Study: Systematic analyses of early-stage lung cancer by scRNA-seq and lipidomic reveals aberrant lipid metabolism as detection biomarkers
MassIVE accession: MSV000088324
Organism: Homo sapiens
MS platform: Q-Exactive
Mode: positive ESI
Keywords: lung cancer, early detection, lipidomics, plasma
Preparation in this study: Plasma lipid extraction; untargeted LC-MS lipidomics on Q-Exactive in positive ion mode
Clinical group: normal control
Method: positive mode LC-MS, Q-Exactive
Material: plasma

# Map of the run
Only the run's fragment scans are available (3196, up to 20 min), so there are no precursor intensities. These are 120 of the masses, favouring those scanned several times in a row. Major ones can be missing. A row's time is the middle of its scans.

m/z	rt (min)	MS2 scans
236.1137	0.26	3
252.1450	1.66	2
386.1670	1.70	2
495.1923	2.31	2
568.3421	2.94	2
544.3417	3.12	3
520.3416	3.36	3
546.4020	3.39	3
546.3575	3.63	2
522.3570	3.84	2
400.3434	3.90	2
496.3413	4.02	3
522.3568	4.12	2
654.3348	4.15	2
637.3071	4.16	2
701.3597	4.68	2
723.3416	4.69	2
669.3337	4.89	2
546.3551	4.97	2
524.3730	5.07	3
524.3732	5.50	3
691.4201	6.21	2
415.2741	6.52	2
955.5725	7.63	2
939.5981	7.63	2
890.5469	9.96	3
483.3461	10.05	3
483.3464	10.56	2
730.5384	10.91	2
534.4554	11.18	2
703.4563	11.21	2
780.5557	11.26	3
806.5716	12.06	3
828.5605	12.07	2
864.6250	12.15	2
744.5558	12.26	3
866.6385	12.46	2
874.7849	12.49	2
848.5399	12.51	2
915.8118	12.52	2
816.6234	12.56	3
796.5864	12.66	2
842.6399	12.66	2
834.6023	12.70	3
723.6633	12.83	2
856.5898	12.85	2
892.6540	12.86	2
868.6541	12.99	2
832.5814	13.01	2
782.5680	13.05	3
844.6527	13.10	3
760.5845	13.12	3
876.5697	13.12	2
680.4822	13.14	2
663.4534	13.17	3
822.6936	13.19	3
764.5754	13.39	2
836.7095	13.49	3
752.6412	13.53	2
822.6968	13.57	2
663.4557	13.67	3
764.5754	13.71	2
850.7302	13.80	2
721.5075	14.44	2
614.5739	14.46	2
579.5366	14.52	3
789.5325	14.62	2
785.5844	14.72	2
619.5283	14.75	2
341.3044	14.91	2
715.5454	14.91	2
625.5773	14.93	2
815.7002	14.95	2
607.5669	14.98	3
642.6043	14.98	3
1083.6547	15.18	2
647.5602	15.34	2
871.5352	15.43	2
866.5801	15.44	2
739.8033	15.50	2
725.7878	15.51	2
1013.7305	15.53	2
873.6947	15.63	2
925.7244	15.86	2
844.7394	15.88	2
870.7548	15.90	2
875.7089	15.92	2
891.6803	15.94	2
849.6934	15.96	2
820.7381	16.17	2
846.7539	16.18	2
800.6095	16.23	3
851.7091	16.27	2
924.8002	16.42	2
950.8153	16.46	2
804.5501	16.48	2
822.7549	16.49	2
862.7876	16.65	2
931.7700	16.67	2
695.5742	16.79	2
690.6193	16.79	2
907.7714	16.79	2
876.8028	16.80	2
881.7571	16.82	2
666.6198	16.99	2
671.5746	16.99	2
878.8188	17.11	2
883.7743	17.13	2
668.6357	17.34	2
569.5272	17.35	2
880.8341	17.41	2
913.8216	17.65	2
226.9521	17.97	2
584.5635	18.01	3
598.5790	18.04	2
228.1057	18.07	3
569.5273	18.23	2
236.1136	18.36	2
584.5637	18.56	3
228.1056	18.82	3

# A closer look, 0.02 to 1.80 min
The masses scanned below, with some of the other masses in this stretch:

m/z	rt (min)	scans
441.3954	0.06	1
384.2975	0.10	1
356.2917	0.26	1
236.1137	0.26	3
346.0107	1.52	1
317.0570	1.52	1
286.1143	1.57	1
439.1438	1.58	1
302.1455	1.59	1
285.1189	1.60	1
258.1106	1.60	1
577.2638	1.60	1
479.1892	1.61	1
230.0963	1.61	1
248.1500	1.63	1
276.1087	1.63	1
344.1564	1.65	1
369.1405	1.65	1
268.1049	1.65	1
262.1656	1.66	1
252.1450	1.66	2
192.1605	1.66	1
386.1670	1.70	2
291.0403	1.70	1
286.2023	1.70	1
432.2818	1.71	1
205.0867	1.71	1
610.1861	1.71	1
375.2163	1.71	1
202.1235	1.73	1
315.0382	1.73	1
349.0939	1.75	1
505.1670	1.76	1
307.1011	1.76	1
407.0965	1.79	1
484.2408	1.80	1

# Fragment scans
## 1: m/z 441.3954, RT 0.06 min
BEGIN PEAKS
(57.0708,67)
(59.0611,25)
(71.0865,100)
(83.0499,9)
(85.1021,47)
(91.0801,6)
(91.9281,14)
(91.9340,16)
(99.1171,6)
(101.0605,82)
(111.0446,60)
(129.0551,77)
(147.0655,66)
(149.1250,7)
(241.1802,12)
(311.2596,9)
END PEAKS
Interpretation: Likely formula C27H52O4 ([M+H]+, ion C27H53O4+). Confidence 0.88. Likely class: Fatty Acyls.
Ranked candidates for C27H52O4 [M+H]+:
  0.14 CCCCCCCCCCCCCOC(=O)CCCCC(=O)OCCCCCCCC (in silico)
  0.86 not listed
Assigned peaks:
  57.0708 = C4H9+
  71.0865 = C5H11+
  83.0499 = C5H7O+
  85.1021 = C6H13+
  99.1171 = C7H15+
  101.0605 = C5H9O2+
  111.0446 = C6H7O2+
  129.0551 = C6H9O3+
  147.0655 = C6H11O4+
  241.1802 = C14H25O3+
  311.2596 = C19H35O3+

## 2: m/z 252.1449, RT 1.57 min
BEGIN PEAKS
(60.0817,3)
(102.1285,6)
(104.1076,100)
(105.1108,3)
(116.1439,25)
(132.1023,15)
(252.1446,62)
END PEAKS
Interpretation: Ion formula probably C10H22NO6+. Confidence 0.80.
Assigned peaks:
  102.1285 = C6H16N+
  104.1076 = C5H14NO+
  116.1439 = C7H18N+
  132.1023 = C6H14NO2+
  252.1446 = C10H22NO6+ (precursor)

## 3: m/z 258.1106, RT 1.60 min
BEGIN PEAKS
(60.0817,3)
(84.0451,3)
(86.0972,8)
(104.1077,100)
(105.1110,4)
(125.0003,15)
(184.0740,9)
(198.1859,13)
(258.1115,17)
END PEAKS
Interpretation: Neutral formula C8H20NO6P ([M+H]+); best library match Glycero-3-phosphocholine, SMILES C[N+](C)(C)CCOP(=O)([O-])OCC(O)CO. Compound class: Glycerophospholipids.
Assigned peaks:
  60.0817 = C3H10N+
  86.0972 = C5H12N+
  104.1077 = C5H14NO+
  125.0003 = C2H6O4P+
  184.0740 = C5H15NO4P+ (C3H6O2 lost)
  258.1115 = C8H21NO6P+ (precursor)

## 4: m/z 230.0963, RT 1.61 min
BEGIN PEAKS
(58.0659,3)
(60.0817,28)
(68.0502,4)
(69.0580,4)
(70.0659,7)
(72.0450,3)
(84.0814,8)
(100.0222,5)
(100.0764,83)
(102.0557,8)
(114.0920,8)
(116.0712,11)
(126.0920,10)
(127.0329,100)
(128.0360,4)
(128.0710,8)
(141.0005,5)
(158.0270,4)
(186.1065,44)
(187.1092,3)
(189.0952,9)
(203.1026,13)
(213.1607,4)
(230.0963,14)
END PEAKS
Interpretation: The ion is C9H16N3O2S+. Confidence 1.00. Likely class: Carboxylic acids and derivatives.
Assigned peaks:
  60.0817 = C3H10N+
  68.0502 = C4H6N+
  70.0659 = C4H8N+
  84.0814 = C5H10N+
  100.0222 = C4H6NS+
  100.0764 = C5H10NO+
  102.0557 = C4H8NO2+
  114.0920 = C6H12NO+
  116.0712 = C5H10NO2+
  126.0920 = C7H12NO+
  127.0329 = C5H7N2S+
  128.0710 = C6H10NO2+
  141.0005 = C6H5O2S+ (C3H11N3 lost)
  158.0270 = C6H8NO2S+ (C3H8N2 lost)
  186.1065 = C8H16N3S+ (CO2 lost)
  230.0963 = C9H16N3O2S+ (precursor)

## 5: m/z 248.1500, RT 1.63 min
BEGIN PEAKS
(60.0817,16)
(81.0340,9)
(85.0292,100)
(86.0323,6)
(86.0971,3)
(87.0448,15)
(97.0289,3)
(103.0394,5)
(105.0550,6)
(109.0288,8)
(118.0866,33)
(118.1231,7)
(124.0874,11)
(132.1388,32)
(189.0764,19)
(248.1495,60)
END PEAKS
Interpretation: Fragments are those of a acylcarnitine. Mass fits CAR 4:0;O, C11H21NO5, as [M+H]+.
Assigned peaks:
  60.0817 = C3H10N+
  81.0340 = C5H5O+
  85.0292 = C4H5O2+
  87.0448 = C4H7O2+
  103.0394 = C4H7O3+
  105.0550 = C4H9O3+
  109.0288 = C6H5O2+
  118.0866 = C5H12NO2+
  118.1231 = C6H16NO+
  132.1388 = C7H18NO+
  189.0764 = C8H13O5+ (C3H9N lost)
  248.1495 = C11H22NO5+ (precursor)

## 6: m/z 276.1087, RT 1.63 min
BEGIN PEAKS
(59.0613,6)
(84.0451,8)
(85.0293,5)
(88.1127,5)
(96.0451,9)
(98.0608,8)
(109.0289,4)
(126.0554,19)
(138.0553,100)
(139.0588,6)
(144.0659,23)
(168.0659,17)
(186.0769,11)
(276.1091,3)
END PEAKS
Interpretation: The ion is C11H18NO7+. Confidence 1.00. Likely class: Organooxygen compounds.
Assigned peaks:
  84.0451 = C4H6NO+
  85.0293 = C4H5O2+
  88.1127 = C5H14N+
  96.0451 = C5H6NO+
  98.0608 = C5H8NO+
  126.0554 = C6H8NO2+
  138.0553 = C7H8NO2+
  144.0659 = C6H10NO3+
  168.0659 = C8H10NO3+
  186.0769 = C8H12NO4+ (C3H6O3 lost)
  276.1091 = C11H18NO7+ (precursor)

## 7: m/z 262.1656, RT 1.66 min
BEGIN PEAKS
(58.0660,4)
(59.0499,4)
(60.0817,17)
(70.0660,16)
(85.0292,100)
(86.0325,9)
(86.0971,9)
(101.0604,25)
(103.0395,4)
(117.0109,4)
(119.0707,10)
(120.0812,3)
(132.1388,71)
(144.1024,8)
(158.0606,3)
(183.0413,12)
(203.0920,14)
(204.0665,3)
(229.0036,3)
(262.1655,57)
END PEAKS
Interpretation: acylcarnitine; CAR 5:0;O; C12H23NO5; [M+H]+.
Assigned peaks:
  60.0817 = C3H10N+
  70.0660 = C4H8N+
  85.0292 = C4H5O2+
  86.0971 = C5H12N+
  101.0604 = C5H9O2+
  119.0707 = C5H11O3+
  132.1388 = C7H18NO+
  144.1024 = C7H14NO2+
  203.0920 = C9H15O5+ (C3H9N lost)
  262.1655 = C12H24NO5+ (precursor)

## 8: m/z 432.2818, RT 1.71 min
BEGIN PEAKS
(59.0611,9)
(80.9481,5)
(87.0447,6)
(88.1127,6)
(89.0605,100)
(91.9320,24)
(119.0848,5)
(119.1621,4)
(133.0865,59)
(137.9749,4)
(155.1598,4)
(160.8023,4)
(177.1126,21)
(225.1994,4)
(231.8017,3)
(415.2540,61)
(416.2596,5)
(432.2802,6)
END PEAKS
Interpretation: Likely Nonaethylene glycol, OCCOCCOCCOCCOCCOCCOCCOCCOCCO (C18H38O10, [M+NH4]+). Confidence 0.84. Likely class: Organooxygen compounds.
Ranked candidates for C18H38O10 [M+NH4]+:
  0.84 Nonaethylene glycol, OCCOCCOCCOCCOCCOCCOCCOCCOCCO
  0.16 not listed
Assigned peaks:
  87.0447 = C4H7O2+
  89.0605 = C4H9O2+ (piece *CCOCCO)
  133.0865 = C6H13O3+ (piece *CCOCCOCCO)
  177.1126 = C8H17O4+ (piece *CCOCCOCCOCCO)
  415.2540 = C18H39O10+ (NH3 lost)
  432.2802 = C18H42NO10+ (precursor)

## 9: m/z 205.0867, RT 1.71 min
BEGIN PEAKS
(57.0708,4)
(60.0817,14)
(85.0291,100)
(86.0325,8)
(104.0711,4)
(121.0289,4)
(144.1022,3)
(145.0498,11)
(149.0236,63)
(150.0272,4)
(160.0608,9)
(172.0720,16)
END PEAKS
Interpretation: Ion formula probably C12H13O3+. Confidence 0.52.
Ranked candidates for C12H14O4 [M+H-H2O]+:
  0.15 Monobutyl phthalate, CCCCOC(=O)c1ccccc1C(=O)O
  0.85 not listed
Assigned peaks:
  85.0291 = C4H5O2+
  149.0236 = C8H5O3+ (C4H8 lost)

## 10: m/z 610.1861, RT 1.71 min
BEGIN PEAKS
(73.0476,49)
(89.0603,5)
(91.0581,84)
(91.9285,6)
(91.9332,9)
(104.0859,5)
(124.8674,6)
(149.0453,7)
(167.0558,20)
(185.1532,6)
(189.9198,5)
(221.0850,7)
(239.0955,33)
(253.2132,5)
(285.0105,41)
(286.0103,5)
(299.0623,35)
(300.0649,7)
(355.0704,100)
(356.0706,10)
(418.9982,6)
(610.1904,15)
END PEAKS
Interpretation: Likely siloxane background ion. Confidence 0.95.

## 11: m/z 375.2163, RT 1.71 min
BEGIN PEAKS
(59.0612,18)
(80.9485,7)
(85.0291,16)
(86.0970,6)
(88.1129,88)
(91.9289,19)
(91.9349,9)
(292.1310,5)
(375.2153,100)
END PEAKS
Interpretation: Low-mass fragments fit 88.1129 C5H14N+, 86.0970 C5H12N+, 85.0291 C4H5O2+, 59.0612 C2H7N2+.

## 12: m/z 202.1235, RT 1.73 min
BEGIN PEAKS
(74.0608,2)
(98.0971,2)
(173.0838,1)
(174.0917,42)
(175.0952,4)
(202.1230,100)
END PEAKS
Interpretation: [M+H]+ of C13H15NO; best candidate, uncertain: 6-ethoxy-2,4-dimethylquinoline, CCOc1ccc2nc(C)cc(C)c2c1. Confidence 0.66.
Ranked candidates for C13H15NO [M+H]+:
  0.66 6-ethoxy-2,4-dimethylquinoline, CCOc1ccc2nc(C)cc(C)c2c1
  0.34 not listed
Assigned peaks:
  74.0608 = C3H8NO+
  98.0971 = C6H12N+
  174.0917 = C11H12NO+ (C2H4 lost)
  202.1230 = C13H16NO+ (precursor)

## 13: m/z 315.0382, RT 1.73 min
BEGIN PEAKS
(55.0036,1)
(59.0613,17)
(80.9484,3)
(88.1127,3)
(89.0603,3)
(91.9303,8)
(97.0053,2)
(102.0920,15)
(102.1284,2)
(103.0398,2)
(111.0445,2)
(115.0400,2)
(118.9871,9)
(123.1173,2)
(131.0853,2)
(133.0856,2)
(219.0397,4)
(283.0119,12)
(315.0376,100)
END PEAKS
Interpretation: Ion formula probably C7H18NaO8P2+.

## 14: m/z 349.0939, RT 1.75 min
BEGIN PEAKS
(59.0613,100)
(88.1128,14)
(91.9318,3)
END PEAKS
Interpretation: Low-mass fragments fit 88.1128 C5H14N+, 59.0613 C2H7N2+.

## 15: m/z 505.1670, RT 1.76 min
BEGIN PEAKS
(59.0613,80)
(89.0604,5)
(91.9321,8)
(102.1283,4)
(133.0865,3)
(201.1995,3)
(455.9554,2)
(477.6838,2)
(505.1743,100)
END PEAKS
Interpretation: Ion formula probably C20H34KO12+. This ion alone may not settle the call.

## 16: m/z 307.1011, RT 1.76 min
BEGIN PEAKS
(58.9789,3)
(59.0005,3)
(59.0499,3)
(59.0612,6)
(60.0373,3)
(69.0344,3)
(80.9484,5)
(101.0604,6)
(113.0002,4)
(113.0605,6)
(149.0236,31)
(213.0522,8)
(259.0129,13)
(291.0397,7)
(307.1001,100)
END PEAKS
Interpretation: Ion formula probably C10H20NaO9+. This ion alone may not settle the call. Confidence 0.63.
Assigned peaks:
  59.0499 = C3H7O+
  69.0344 = C4H5O+
  101.0604 = C5H9O2+
  113.0605 = C6H9O2+
  149.0236 = C8H5O3+
  307.1001 = C10H20NaO9+ (precursor)

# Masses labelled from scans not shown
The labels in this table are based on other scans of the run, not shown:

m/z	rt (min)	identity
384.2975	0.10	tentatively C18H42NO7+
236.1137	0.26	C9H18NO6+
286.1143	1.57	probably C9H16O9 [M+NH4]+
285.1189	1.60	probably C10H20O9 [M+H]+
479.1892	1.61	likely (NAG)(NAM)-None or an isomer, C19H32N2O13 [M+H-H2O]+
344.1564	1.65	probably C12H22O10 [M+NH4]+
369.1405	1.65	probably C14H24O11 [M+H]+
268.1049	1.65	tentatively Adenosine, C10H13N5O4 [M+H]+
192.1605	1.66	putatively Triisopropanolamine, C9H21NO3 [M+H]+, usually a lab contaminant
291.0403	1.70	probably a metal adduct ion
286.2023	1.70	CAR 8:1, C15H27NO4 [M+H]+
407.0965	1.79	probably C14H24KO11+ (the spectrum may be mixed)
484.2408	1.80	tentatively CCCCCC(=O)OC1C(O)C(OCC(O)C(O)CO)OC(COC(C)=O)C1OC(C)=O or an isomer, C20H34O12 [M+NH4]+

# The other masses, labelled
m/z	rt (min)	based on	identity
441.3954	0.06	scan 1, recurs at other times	probably C27H52O4 [M+H]+ (perhaps background, or a peak's tail)
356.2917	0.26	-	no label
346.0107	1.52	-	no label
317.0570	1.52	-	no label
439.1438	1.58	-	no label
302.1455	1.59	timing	probably [M+NH4]+ of the molecule that gives 285.1189 (C10H20O9)
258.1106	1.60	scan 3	putatively Glycero-3-phosphocholine, C8H20NO6P [M+H]+
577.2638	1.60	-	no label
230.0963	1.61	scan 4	C9H16N3O2S+
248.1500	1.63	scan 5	CAR 4:0;O, C11H21NO5 [M+H]+
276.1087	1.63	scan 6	C11H18NO7+
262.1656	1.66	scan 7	CAR 5:0;O, C12H23NO5 [M+H]+
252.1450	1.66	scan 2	tentatively C10H22NO6+
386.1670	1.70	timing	probably [M+NH4]+ of the molecule that gives 369.1405 (C14H24O11)
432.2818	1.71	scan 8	likely Nonaethylene glycol, C18H38O10 [M+NH4]+, usually a lab contaminant
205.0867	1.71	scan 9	tentatively C12H13O3+
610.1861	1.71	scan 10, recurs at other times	probably a siloxane background ion (perhaps background, or a peak's tail)
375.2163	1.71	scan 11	no label
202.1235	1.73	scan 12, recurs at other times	tentatively 6-ethoxy-2,4-dimethylquinoline, C13H15NO [M+H]+ (perhaps background, or a peak's tail)
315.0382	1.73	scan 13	tentatively C7H18NaO8P2+
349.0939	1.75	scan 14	no label
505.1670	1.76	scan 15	tentatively C20H34KO12+
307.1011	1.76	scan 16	tentatively C10H20NaO9+

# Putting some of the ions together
- At 1.60 min, 2 masses probably come from one molecule, C10H20O9: 285.1189 [M+H]+ and 302.1455 [M+NH4]+.
- At 1.65 min, 2 masses probably come from one molecule, C14H24O11: 369.1405 [M+H]+ and 386.1670 [M+NH4]+.